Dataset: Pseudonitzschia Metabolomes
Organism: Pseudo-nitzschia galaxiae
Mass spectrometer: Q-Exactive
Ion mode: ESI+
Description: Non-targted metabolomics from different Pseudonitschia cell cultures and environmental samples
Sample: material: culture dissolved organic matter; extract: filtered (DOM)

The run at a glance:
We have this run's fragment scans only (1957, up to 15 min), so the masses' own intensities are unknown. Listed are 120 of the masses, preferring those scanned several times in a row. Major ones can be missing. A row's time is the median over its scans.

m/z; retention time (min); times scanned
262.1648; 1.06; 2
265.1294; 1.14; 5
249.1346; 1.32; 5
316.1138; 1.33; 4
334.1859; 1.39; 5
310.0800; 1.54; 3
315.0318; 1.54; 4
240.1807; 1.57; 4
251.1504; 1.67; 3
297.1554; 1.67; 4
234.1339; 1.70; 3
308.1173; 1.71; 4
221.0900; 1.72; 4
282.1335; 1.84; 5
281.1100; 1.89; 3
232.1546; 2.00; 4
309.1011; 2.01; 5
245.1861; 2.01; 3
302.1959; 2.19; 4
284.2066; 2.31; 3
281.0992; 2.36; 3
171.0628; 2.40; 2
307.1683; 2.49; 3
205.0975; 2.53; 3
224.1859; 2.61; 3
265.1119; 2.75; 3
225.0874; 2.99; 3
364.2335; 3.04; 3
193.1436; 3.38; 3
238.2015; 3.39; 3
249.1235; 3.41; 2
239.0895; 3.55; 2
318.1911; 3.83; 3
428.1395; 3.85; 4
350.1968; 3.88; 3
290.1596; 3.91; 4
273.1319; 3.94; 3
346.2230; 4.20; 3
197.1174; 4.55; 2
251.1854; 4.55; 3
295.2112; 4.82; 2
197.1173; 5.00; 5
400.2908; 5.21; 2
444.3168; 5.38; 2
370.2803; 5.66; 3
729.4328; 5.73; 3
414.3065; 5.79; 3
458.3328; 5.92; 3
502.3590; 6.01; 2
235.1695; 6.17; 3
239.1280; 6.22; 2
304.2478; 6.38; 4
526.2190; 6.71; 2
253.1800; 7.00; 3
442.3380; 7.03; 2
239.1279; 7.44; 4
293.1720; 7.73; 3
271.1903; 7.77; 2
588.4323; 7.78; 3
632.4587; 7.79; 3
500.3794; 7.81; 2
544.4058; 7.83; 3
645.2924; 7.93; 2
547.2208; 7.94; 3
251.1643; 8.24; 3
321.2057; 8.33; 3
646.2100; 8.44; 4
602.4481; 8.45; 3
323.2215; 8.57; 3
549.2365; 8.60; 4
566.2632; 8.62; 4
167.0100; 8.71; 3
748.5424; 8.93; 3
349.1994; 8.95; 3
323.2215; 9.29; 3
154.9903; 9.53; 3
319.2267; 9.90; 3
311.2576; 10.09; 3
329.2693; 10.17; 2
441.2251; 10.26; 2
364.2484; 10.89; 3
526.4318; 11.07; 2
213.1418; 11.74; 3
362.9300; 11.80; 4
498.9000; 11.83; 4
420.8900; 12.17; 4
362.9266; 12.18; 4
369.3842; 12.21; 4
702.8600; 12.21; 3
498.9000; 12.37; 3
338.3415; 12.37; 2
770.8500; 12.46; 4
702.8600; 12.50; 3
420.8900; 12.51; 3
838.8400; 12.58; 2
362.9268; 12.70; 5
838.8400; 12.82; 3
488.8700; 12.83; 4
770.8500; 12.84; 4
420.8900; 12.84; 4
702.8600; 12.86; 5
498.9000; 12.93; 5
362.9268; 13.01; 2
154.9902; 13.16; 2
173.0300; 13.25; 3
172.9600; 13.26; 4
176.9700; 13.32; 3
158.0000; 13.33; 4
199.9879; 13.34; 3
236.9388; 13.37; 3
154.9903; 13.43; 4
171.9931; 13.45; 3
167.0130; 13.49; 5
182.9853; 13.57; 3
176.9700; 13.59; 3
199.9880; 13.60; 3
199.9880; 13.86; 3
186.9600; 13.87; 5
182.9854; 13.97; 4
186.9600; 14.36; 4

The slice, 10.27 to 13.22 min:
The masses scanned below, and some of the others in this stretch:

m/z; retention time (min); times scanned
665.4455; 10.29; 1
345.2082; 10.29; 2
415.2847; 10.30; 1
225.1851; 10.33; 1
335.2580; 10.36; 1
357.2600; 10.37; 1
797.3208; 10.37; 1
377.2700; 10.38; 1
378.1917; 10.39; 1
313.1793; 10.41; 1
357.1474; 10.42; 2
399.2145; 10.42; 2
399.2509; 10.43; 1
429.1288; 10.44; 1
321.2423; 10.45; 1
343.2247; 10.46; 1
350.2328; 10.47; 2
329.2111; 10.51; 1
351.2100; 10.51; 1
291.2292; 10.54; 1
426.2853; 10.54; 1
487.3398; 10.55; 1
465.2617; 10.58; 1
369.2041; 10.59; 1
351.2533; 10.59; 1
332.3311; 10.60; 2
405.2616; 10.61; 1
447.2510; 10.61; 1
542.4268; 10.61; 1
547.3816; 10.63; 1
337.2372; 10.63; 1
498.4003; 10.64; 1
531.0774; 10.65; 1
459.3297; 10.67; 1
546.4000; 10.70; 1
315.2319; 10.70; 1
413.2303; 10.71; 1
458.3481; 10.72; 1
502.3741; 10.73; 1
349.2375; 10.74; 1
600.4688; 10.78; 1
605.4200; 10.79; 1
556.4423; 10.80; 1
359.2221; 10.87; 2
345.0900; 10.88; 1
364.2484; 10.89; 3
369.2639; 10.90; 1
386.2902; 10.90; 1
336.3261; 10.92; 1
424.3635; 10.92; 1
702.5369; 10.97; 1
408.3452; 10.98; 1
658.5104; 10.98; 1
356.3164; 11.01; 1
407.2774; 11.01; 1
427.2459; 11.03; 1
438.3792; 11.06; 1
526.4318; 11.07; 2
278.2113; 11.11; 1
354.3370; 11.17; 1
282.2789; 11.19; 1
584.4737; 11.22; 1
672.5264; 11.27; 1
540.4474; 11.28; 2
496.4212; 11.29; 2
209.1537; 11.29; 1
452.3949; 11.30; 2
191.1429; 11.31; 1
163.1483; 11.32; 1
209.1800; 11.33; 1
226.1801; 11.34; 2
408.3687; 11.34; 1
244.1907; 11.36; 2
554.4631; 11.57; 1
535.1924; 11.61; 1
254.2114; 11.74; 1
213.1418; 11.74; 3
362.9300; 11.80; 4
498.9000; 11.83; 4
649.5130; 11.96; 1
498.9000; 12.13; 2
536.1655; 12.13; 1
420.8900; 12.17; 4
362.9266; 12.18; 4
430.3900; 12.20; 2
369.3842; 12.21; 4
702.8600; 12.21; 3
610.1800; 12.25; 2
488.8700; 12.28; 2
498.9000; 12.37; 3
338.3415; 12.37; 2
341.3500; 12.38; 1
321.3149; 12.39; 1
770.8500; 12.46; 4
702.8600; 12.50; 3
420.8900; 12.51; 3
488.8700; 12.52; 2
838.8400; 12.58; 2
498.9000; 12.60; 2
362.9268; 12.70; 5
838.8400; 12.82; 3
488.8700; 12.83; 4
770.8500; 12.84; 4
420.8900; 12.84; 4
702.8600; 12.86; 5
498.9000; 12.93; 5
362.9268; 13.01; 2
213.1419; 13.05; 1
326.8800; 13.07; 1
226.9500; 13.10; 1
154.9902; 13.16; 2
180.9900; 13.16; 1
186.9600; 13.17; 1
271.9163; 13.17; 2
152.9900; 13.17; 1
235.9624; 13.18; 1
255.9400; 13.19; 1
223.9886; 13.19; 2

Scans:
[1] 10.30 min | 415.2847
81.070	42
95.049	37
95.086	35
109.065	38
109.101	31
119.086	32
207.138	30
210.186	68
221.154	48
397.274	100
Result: Mass differences fit H2O to 397.274. Low-mass fragments fit 119.086 C9H11+, 109.101 C8H13+, 109.065 C7H9O+, 95.086 C7H11+, 95.049 C6H7O+, 81.070 C6H9+. Formula: undetermined. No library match.

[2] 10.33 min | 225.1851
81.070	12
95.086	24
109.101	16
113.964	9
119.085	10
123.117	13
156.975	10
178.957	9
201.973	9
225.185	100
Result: Composition C14H25O2+; not identified further. Confidence 0.99.
Peak formulas, by exact mass:
  225.185 C14H25O2+ (precursor)
  123.117 C9H15+
  119.085 C9H11+
  109.101 C8H13+
  95.086 C7H11+
  81.070 C6H9+

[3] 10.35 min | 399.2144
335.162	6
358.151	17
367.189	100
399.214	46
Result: Ion C22H32NaO5+, likely [M+Na]+ of C22H32O5; structure open. Confidence 0.97.
Peak formulas, by exact mass:
  399.214 C22H32NaO5+ (precursor)
  367.189 C21H28NaO4+

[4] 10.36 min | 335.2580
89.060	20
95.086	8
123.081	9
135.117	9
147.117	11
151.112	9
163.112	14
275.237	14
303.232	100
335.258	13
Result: Ion C21H35O3+, likely [M+H]+ of C21H34O3; structure open. Confidence 0.87.
Peak formulas, by exact mass:
  335.258 C21H35O3+ (precursor)
  303.232 C20H31O2+
  275.237 C19H31O+
  163.112 C11H15O+
  151.112 C10H15O+
  147.117 C11H15+
  135.117 C10H15+
  123.081 C8H11O+
  95.086 C7H11+

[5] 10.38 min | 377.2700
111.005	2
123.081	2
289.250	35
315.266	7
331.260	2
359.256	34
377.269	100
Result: Ion formula probably C23H37O4+. This scan alone may not settle the call.

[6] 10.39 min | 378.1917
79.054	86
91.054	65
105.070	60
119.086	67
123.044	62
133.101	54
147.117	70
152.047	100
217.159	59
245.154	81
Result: Ion formula probably C20H28NO6+. Confidence 0.83.
Peak formulas, by exact mass:
  245.154 C16H21O2+
  217.159 C15H21O+
  152.047 C8H8O3+•
  147.117 C11H15+
  133.101 C10H13+
  123.044 C7H7O2+
  119.086 C9H11+
  105.070 C8H9+
  91.054 C7H7+
  79.054 C6H7+

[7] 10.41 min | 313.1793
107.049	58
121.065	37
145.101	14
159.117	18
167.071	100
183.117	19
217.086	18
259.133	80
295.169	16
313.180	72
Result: Ion formula probably C20H25O3+. Confidence 0.65.
Peak formulas, by exact mass:
  313.180 C20H25O3+ (precursor)
  295.169 C20H23O2+
  259.133 C16H19O3+
  217.086 C13H13O3+
  183.117 C14H15+
  167.071 C9H11O3+
  159.117 C12H15+
  145.101 C11H13+
  121.065 C8H9O+
  107.049 C7H7O+

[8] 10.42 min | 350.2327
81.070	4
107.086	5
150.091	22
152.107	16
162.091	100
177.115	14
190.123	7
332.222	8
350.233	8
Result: Composition C20H32NO4+; not identified further. Confidence 0.99.
Peak formulas, by exact mass:
  350.233 C20H32NO4+ (precursor)
  332.222 C20H30NO3+
  190.123 C12H16NO+
  162.091 C10H12NO+
  152.107 C9H14NO+
  150.091 C9H12NO+
  107.086 C8H11+
  81.070 C6H9+

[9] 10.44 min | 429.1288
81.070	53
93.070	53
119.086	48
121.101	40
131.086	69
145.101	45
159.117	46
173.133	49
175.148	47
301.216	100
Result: Low-mass fragments fit 173.133 C13H17+, 159.117 C12H15+, 145.101 C11H13+, 131.086 C10H11+, 121.101 C9H13+, 119.086 C9H11+, 93.070 C7H9+, 81.070 C6H9+. Formula: undetermined. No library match.

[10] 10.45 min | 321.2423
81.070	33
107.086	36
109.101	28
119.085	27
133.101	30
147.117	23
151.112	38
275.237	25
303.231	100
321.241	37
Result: [M+H]+ of C20H32O3; a weak lead is 12,15-Epoxy-13,14-dimethyloctadeca-12,14,16-trienoic acid, CC=Cc1oc(CCCCCCCCCCC(=O)O)c(C)c1C or something close to it. Confidence 0.56.
Peak formulas, by exact mass:
  321.241 C20H33O3+ (precursor)
  303.231 C20H31O2+
  275.237 C19H31O+
  151.112 C10H15O+
  147.117 C11H15+
  133.101 C10H13+
  119.085 C9H11+
  109.101 C8H13+
  107.086 C8H11+
  81.070 C6H9+

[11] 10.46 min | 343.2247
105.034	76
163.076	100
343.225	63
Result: Comes out with scan 10, and the two masses fit one molecule, C20H32O3, as [M+H]+ there and [M+Na]+ here. Without that clue: Tentative formulas, best first: C20H32NaO3+ 0.27. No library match.

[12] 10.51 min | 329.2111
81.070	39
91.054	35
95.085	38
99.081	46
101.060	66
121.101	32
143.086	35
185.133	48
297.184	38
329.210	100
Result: Composition C21H29O3+; not identified further. Confidence 1.00.
Peak formulas, by exact mass:
  329.210 C21H29O3+ (precursor)
  185.133 C14H17+
  143.086 C11H11+
  121.101 C9H13+
  101.060 C5H9O2+
  99.081 C6H11O+
  95.085 C7H11+
  91.054 C7H7+
  81.070 C6H9+

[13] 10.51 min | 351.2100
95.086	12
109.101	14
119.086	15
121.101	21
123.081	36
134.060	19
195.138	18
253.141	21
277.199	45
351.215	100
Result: Low-mass fragments fit 123.081 C8H11O+, 121.101 C9H13+, 119.086 C9H11+, 109.101 C8H13+, 95.086 C7H11+. Formula: undetermined. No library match.

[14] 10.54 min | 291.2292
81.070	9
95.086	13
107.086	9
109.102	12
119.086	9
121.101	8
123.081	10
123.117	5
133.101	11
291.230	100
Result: Ion formula probably C17H32NaO2+. Another ion of the same compound would help confirm this. Confidence 0.73.
Peak formulas, by exact mass:
  291.230 C17H32NaO2+ (precursor)
  133.101 C10H13+
  123.117 C9H15+
  123.081 C8H11O+
  121.101 C9H13+
  119.086 C9H11+
  109.102 C8H13+
  107.086 C8H11+
  95.086 C7H11+
  81.070 C6H9+

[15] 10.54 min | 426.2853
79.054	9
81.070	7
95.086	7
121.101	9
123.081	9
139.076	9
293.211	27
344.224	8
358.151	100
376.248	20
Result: Ion formula probably C23H40NO6+. Much of the strong signal is not assigned to this ion.

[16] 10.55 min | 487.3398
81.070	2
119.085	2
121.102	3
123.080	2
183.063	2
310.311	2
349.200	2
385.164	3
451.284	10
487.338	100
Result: Low-mass fragments fit 123.080 C8H11O+, 121.102 C9H13+, 119.085 C9H11+, 81.070 C6H9+. Formula: undetermined. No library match.

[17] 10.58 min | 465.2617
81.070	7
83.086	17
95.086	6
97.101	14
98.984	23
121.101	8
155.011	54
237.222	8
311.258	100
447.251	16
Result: Ion formula probably C22H42O8P+. Confidence 0.81. Class: Glycerophospholipids.
Peak formulas, by exact mass:
  447.251 C22H40O7P+
  311.258 C19H35O3+
  237.222 C16H29O+
  155.011 C3H8O5P+
  121.101 C9H13+
  98.984 H4O4P+
  97.101 C7H13+
  95.086 C7H11+
  83.086 C6H11+
  81.070 C6H9+

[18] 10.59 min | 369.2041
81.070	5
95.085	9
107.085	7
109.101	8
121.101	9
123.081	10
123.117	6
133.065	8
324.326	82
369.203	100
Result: Composition C21H30NaO4+; not identified further. This scan alone may not settle the call.

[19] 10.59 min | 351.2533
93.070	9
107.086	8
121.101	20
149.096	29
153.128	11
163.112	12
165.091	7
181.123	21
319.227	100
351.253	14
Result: Ion C21H35O4+, likely [M+H]+ of C21H34O4; structure open. Confidence 0.75.
Peak formulas, by exact mass:
  351.253 C21H35O4+ (precursor)
  319.227 C20H31O3+
  181.123 C11H17O2+
  165.091 C10H13O2+
  163.112 C11H15O+
  153.128 C10H17O+
  149.096 C10H13O+
  121.101 C9H13+
  107.086 C8H11+
  93.070 C7H9+

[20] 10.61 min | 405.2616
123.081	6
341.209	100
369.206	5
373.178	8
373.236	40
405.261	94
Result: Ion C22H38NaO5+, likely [M+Na]+ of C22H38O5; structure open. Confidence 0.81.
Peak formulas, by exact mass:
  405.261 C22H38NaO5+ (precursor)
  373.236 C21H34NaO4+
  123.081 C8H11O+
Candidates for C22H38O5 [M+Na]+, with the chance of each:
  CCCCCC(C=CC1C(OC)CC(O)C1CC=CCCCC(=O)O)OC 0.15
  COC1(C=CCCCCCCO)CCCC1(CC=CCCCC(=O)O)OC 0.09
  COC1CCC(CC=CCCCC(=O)O)(OC)C1C=CCCCCCCO 0.04
  none of these 0.72

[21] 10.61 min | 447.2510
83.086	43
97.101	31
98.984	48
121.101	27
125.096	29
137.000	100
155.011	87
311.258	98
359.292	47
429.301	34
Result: Low-mass fragments fit 125.096 C8H13O+, 121.101 C9H13+, 97.101 C7H13+, 83.086 C6H11+. Tentative formulas, best first: C22H40O7P+ 0.28. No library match.

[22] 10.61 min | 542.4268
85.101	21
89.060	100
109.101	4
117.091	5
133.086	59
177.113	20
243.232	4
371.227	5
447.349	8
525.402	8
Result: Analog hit: Polidocanol | CCCCCCCCCCCCOCCOCCOCCOCCOCCOCCOCCOCCOCCO | [M+NH4]+ | delta -58.0419 | -C3H6O. Formula C27H56O9, [M+NH4]+. The formula is firmer than the structure.
Peak formulas, by exact mass:
  525.402 C27H57O9+
  371.227 C16H35O9+
  243.232 C15H31O2+
  177.113 C8H17O4+
  133.086 C6H13O3+
  117.091 C6H13O2+
  89.060 C4H9O2+
  85.101 C6H13+

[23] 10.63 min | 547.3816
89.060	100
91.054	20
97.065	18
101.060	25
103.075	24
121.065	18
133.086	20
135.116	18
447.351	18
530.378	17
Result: Elutes with scan 22, and together they fit one molecule, C27H56O9, as [M+NH4]+ there and [M+Na]+ here. So this ion is probably C27H56NaO9+.
Peak formulas, by exact mass:
  135.116 C10H15+
  133.086 C6H13O3+
  121.065 C8H9O+
  103.075 C5H11O2+
  101.060 C5H9O2+
  97.065 C6H9O+
  91.054 C7H7+
  89.060 C4H9O2+

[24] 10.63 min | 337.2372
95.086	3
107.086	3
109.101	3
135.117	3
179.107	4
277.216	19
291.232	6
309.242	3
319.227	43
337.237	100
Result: Composition C20H33O4+; not identified further. Confidence 1.00.
Peak formulas, by exact mass:
  337.237 C20H33O4+ (precursor)
  319.227 C20H31O3+
  309.242 C19H33O3+
  291.232 C19H31O2+
  277.216 C18H29O2+
  179.107 C11H15O2+
  135.117 C10H15+
  109.101 C8H13+
  107.086 C8H11+
  95.086 C7H11+

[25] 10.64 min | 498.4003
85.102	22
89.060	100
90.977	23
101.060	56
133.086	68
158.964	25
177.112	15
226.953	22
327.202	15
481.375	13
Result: [M+NH4]+ of C25H52O8; a weak lead is CCCCCCCCCCCOCCOCCOCCOCCOCCOCCOCCO or something close to it. Confidence 0.65. Class: Organooxygen compounds.
Peak formulas, by exact mass:
  481.375 C25H53O8+
  327.202 C14H31O8+
  177.112 C8H17O4+
  133.086 C6H13O3+
  101.060 C5H9O2+
  89.060 C4H9O2+
  85.102 C6H13+

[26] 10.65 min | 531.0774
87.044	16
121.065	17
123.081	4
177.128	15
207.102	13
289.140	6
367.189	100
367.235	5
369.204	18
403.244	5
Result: Low-mass fragments fit 121.065 C8H9O+, 87.044 C4H7O2+. Formula: undetermined. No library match.

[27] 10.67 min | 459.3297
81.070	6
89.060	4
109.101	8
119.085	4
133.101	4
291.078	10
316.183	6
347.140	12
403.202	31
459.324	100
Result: Low-mass fragments fit 133.101 C10H13+, 119.085 C9H11+, 109.101 C8H13+, 89.060 C4H9O2+, 81.070 C6H9+. Formula: undetermined. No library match.

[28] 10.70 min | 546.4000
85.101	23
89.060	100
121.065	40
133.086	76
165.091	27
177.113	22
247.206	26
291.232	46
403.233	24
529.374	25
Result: [M+NH4]+ of C29H52O8; a weak lead is CCCCCCCCCc1ccc(OCCOCCOCCOCCOCCOCCOCCO)cc1 or something close to it. Confidence 0.52. Class: Benzene and substituted derivatives.
Peak formulas, by exact mass:
  529.374 C29H53O8+
  403.233 C20H35O8+
  291.232 C19H31O2+
  247.206 C17H27O+
  165.091 C10H13O2+
  121.065 C8H9O+
  85.101 C6H13+
Candidates for C29H52O8 [M+NH4]+, with the chance of each:
  CCCCCCCCCc1ccc(OCCOCCOCCOCCOCCOCCOCCO)cc1 0.22
  CCCCCCC(C)(C)c1ccc(OCCOCCOCCOCCOCCOCCOCCO)cc1 0.18
  none of these 0.60

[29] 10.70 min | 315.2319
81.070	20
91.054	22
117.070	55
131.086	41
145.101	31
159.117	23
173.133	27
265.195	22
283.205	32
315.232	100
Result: Tentatively the lipid FA 20:5;O methyl ester (C21H32O3, [M+H-H2O]+). Confidence 0.84.
Peak formulas, by exact mass:
  315.232 C21H31O2+ (precursor)
  283.205 C20H27O+
  265.195 C20H25+
  173.133 C13H17+
  159.117 C12H15+
  145.101 C11H13+
  131.086 C10H11+
  117.070 C9H9+
  91.054 C7H7+
  81.070 C6H9+

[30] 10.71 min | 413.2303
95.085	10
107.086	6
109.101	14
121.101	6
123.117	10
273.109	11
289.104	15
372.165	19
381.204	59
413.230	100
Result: Ion formula probably C23H34NaO5+. Confidence 0.84.
Peak formulas, by exact mass:
  413.230 C23H34NaO5+ (precursor)
  381.204 C22H30NaO4+
  289.104 C14H18NaO5+
  273.109 C14H18NaO4+
  123.117 C9H15+
  121.101 C9H13+
  109.101 C8H13+
  107.086 C8H11+
  95.085 C7H11+

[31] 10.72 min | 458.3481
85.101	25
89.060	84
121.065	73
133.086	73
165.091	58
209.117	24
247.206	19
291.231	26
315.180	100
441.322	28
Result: Ion C25H48NO6+, likely [M+NH4]+ of C25H44O6; structure open. Confidence 1.00. Class: Benzene and substituted derivatives.
Peak formulas, by exact mass:
  441.322 C25H45O6+
  315.180 C16H27O6+
  247.206 C17H27O+
  209.117 C12H17O3+
  165.091 C10H13O2+
  121.065 C8H9O+
  85.101 C6H13+
Candidates for C25H44O6 [M+NH4]+, with the chance of each:
  CCCCCCC(C)(C)c1ccc(OCCOCCOCCOCCOCCO)cc1 0.28
  CCCCCCCCCc1ccc(OCCOCCOCCOCCOCCO)cc1 0.14
  none of these 0.58

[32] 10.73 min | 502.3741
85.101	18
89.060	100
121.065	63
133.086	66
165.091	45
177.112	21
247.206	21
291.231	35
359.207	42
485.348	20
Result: Composition C27H52NO7+; not identified further. Confidence 1.00. Class: Benzene and substituted derivatives.
Peak formulas, by exact mass:
  485.348 C27H49O7+
  359.207 C18H31O7+
  247.206 C17H27O+
  165.091 C10H13O2+
  121.065 C8H9O+
  85.101 C6H13+

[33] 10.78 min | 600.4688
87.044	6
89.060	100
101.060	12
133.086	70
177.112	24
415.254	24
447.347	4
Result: [M+NH4]+ of C30H62O10; probably Polidocanol, CCCCCCCCCCCCOCCOCCOCCOCCOCCOCCOCCOCCOCCO or a near isomer. Confidence 0.86. Class: Organooxygen compounds.
Peak formulas, by exact mass:
  415.254 C18H39O10+
  177.112 C8H17O4+
  133.086 C6H13O3+
  101.060 C5H9O2+
  89.060 C4H9O2+
  87.044 C4H7O2+

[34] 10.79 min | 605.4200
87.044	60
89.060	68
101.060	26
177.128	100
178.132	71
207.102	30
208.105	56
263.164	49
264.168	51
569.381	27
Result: Low-mass fragments fit 101.060 C5H9O2+, 89.060 C4H9O2+, 87.044 C4H7O2+. Commonly read as 89.060 (polyethylene glycol unit), though other structures fit. Formula: undetermined. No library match.

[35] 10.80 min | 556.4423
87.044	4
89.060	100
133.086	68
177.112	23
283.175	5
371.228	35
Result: [M+NH4]+ of C28H58O9; probably Octaethylene glycol monododecyl ether, CCCCCCCCCCCCOCCOCCOCCOCCOCCOCCOCCOCCO or a near isomer. Confidence 0.74. Class: Organooxygen compounds.
Peak formulas, by exact mass:
  371.228 C16H35O9+
  283.175 C12H27O7+
  177.112 C8H17O4+
  133.086 C6H13O3+
  89.060 C4H9O2+
  87.044 C4H7O2+

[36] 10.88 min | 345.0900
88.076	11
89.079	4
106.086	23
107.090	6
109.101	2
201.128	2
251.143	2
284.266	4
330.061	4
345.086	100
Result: Low-mass fragments fit 109.101 C8H13+, 106.086 C4H12NO2+, 88.076 C4H10NO+. Tentative formulas, best first: C17H17N2O4S+ 0.22. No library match.

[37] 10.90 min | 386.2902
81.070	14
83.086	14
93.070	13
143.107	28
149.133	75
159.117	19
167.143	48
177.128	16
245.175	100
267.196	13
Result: Tentative formulas, best first: C21H40NO5+ 0.83. If C21H40NO5+: peaks explained: 267.196 C16H27O3+, 245.175 C13H25O4+, 177.128 C12H17O+, 167.143 C11H19O+, 159.117 C12H15+, 149.133 C11H17+, 143.107 C8H15O2+, 93.070 C7H9+, 83.086 C6H11+, 81.070 C6H9+. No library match.

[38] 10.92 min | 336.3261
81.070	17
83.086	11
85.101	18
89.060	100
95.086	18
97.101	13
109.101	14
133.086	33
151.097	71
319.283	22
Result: Composition C22H42NO+; not identified further. This scan alone may not settle the call. Much of the strong signal is not assigned to this ion.

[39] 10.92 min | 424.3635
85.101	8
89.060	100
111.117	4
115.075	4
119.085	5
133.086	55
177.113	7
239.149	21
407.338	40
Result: [M+NH4]+ of C22H46O6; probably Laureth-5, CCCCCCCCCCCCOCCOCCOCCOCCOCCO or a near isomer. Confidence 0.80. Class: Organooxygen compounds.
Peak formulas, by exact mass:
  407.338 C22H47O6+
  239.149 C10H23O6+
  119.085 C9H11+
  115.075 C6H11O2+
  111.117 C8H15+
  85.101 C6H13+

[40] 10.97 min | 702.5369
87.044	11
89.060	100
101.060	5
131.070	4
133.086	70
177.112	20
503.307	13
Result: Ion formula probably C35H76NO12+. Confidence 0.58.
Peak formulas, by exact mass:
  503.307 C22H47O12+
  177.112 C8H17O4+
  133.086 C6H13O3+
  131.070 C6H11O3+
  101.060 C5H9O2+
  89.060 C4H9O2+
  87.044 C4H7O2+
Candidates for C35H72O12 [M+NH4]+, with the chance of each:
  CCCCCCCCCCCCCOCCOCCOCCOCCOCCOCCOCCOCCOCCOCCOCCO 0.41
  none of these 0.59

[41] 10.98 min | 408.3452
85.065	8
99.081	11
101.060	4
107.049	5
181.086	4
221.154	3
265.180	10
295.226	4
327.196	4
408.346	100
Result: Ion C23H47NNaO3+, likely [M+Na]+ of C23H47NO3; structure open. Confidence 0.80. Class: Fatty Acyls. Another ion of the same compound would help confirm this.
Peak formulas, by exact mass:
  408.346 C23H47NNaO3+ (precursor)
  295.226 C16H32NaO3+
  107.049 C7H7O+
  101.060 C5H9O2+
  99.081 C6H11O+
  85.065 C5H9O+

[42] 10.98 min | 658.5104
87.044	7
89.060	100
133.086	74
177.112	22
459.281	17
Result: Ion C33H72NO11+, likely [M+NH4]+ of C33H68O11; structure open. Confidence 0.78. Class: Organooxygen compounds.
Peak formulas, by exact mass:
  459.281 C20H43O11+
  177.112 C8H17O4+
  133.086 C6H13O3+
  89.060 C4H9O2+
  87.044 C4H7O2+
Candidates for C33H68O11 [M+NH4]+, with the chance of each:
  C13-Alcohol-10-ethoxylate, CCCCCCCCCCCCCOCCOCCOCCOCCOCCOCCOCCOCCOCCOCCO 0.23
  CCCCCCCCCCCC(C)OCCOCCOCCOCCOCCOCCOCCOCCOCCOCCO 0.20
  CC(C)CCCCCCCCCCOCCOCCOCCOCCOCCOCCOCCOCCOCCOCCO 0.05
  none of these 0.52

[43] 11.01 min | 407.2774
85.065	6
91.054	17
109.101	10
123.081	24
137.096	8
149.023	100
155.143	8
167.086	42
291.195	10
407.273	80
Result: Low-mass fragments fit 137.096 C9H13O+, 123.081 C8H11O+, 109.101 C8H13+, 91.054 C7H7+, 85.065 C5H9O+. Commonly read as 91.054 (benzyl or tropylium), though other structures fit. Tentative formulas, best first: C22H40NaO5+ 0.16. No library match.

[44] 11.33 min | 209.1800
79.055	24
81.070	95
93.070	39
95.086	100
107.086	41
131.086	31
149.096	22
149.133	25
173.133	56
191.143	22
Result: Formula: undetermined. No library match.

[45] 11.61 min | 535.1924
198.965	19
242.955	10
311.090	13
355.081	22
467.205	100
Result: Tentative formulas, best first: C23H36O12P+ 0.23. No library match.

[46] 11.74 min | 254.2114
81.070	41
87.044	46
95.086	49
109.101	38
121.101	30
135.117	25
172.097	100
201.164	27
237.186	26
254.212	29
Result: Ion formula probably C15H28NO2+. Confidence 0.77.
Peak formulas, by exact mass:
  254.212 C15H28NO2+ (precursor)
  201.164 C15H21+
  135.117 C10H15+
  121.101 C9H13+
  109.101 C8H13+
  95.086 C7H11+
  87.044 C4H7O2+
  81.070 C6H9+

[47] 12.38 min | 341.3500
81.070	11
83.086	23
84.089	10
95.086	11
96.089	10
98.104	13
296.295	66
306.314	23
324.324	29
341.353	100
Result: Mass differences fit NH3 to 324.324, H2O + NH3 to 306.314. Low-mass fragments fit 95.086 C7H11+, 83.086 C6H11+, 81.070 C6H9+. Formula: undetermined. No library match.

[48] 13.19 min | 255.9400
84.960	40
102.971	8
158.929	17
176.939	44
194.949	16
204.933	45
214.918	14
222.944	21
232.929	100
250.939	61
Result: Likely inorganic or metal-containing ion. Confidence 0.80.

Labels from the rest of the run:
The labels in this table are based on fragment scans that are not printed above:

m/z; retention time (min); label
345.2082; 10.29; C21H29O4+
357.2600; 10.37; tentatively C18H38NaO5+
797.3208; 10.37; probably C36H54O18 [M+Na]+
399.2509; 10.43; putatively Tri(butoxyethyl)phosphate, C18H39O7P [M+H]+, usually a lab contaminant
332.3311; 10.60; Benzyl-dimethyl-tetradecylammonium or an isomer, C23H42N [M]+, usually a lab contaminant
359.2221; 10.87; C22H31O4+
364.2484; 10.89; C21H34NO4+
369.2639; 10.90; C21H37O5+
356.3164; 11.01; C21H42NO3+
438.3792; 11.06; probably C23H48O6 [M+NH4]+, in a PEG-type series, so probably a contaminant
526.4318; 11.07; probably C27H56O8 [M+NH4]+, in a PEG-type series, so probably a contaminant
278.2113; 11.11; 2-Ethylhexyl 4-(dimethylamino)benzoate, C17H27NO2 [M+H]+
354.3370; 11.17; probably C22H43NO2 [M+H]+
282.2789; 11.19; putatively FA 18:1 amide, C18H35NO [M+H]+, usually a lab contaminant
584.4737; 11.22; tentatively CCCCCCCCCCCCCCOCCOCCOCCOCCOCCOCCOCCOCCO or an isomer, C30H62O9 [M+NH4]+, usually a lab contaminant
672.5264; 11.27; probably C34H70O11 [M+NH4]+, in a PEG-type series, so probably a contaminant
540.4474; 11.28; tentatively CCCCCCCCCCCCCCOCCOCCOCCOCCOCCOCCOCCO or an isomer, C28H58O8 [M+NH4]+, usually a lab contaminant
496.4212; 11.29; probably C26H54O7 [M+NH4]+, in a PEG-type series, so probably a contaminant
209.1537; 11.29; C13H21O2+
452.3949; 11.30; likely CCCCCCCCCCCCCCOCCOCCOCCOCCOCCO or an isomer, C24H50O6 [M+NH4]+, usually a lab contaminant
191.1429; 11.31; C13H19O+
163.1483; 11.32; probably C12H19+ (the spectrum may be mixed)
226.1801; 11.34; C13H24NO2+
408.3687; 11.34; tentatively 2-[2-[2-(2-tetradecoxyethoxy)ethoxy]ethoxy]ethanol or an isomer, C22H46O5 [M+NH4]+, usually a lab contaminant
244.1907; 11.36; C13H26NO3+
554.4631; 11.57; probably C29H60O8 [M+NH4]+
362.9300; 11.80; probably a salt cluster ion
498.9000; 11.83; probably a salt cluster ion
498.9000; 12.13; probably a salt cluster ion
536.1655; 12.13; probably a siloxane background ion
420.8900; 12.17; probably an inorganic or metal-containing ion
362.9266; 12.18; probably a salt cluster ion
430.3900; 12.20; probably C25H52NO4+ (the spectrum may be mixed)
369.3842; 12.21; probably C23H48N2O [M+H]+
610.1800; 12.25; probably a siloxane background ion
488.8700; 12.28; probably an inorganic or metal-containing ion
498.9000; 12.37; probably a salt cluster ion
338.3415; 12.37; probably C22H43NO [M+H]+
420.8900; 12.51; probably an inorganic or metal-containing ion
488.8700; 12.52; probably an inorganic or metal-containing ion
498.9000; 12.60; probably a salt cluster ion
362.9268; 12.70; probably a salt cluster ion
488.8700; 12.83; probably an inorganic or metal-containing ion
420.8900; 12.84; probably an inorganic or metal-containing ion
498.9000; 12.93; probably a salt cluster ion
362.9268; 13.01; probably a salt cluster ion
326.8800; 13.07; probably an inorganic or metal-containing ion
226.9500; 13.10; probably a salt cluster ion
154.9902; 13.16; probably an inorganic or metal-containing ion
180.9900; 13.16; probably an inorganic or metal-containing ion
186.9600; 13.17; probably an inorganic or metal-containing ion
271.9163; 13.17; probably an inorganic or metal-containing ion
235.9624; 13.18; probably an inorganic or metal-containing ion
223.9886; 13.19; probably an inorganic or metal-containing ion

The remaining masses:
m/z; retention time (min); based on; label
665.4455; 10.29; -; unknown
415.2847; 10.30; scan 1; unknown
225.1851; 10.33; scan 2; C14H25O2+
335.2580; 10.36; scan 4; probably C21H34O3 [M+H]+
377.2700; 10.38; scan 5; tentatively C23H37O4+
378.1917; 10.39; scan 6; tentatively C20H28NO6+
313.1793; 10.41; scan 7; tentatively C20H25O3+
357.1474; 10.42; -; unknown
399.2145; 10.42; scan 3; probably C22H32O5 [M+Na]+
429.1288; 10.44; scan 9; unknown
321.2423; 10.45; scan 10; tentatively 12,15-Epoxy-13,14-dimethyloctadeca-12,14,16-trienoic acid or an isomer, C20H32O3 [M+H]+
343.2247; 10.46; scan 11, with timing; probably [M+Na]+ of the molecule that gives 321.2423 (C20H32O3)
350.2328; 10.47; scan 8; C20H32NO4+
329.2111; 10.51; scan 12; C21H29O3+
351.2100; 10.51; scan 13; unknown
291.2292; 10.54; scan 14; tentatively C17H32NaO2+
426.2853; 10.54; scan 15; tentatively C23H40NO6+ (the spectrum may be mixed)
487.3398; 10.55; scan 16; unknown
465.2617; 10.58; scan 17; tentatively C22H42O8P+
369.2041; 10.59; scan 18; probably C21H30NaO4+
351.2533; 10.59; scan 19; probably C21H34O4 [M+H]+
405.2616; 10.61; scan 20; probably C22H38O5 [M+Na]+
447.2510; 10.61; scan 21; unknown
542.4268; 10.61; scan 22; probably C27H56O9 [M+NH4]+
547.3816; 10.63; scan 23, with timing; probably [M+Na]+ of the molecule that gives 542.4268 (C27H56O9)
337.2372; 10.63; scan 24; C20H33O4+
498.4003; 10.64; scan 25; tentatively CCCCCCCCCCCOCCOCCOCCOCCOCCOCCOCCO or an isomer, C25H52O8 [M+NH4]+, usually a lab contaminant
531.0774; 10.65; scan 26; unknown
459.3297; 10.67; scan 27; unknown
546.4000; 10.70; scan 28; tentatively CCCCCCCCCc1ccc(OCCOCCOCCOCCOCCOCCOCCO)cc1 or an isomer, C29H52O8 [M+NH4]+, usually a lab contaminant
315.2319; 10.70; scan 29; tentatively FA 20:5;O methyl ester, C21H32O3 [M+H-H2O]+
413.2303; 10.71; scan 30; tentatively C23H34NaO5+
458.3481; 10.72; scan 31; probably C25H44O6 [M+NH4]+
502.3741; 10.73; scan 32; C27H52NO7+
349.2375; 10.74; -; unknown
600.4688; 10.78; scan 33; likely Polidocanol or an isomer, C30H62O10 [M+NH4]+, usually a lab contaminant
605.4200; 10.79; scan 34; unknown
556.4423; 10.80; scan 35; likely Octaethylene glycol monododecyl ether or an isomer, C28H58O9 [M+NH4]+, usually a lab contaminant
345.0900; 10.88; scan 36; unknown
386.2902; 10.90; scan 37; unknown
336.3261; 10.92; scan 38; probably C22H42NO+ (the spectrum may be mixed)
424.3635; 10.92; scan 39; likely Laureth-5 or an isomer, C22H46O6 [M+NH4]+, usually a lab contaminant
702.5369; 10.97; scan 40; tentatively C35H76NO12+
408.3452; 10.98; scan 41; probably C23H47NO3 [M+Na]+
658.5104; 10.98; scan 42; probably C33H68O11 [M+NH4]+
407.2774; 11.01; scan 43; unknown
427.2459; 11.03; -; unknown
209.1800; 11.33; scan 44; unknown
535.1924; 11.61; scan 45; unknown
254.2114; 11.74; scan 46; tentatively C15H28NO2+
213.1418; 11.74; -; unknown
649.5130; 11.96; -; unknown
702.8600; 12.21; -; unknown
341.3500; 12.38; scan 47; unknown
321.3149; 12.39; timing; probably [M+H-NH3]+ of the molecule that gives 338.3415 (C22H43NO)
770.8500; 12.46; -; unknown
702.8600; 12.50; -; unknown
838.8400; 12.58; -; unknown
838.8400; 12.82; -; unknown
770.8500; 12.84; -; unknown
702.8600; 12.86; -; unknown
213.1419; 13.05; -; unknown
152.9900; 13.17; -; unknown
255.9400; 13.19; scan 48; probably an inorganic or metal-containing ion

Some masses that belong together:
- At 10.45 min, 2 masses probably come from one molecule, tentatively 12,15-Epoxy-13,14-dimethyloctadeca-12,14,16-trienoic acid or an isomer (C20H32O3): 321.2423 [M+H]+ and 343.2247 [M+Na]+.
- At 10.61 min, 2 masses probably come from one molecule, C27H56O9: 542.4268 [M+NH4]+ and 547.3816 [M+Na]+.
- At 12.37 min, 2 masses probably come from one molecule, C22H43NO: 338.3415 [M+H]+ and 321.3149 [M+H-NH3]+.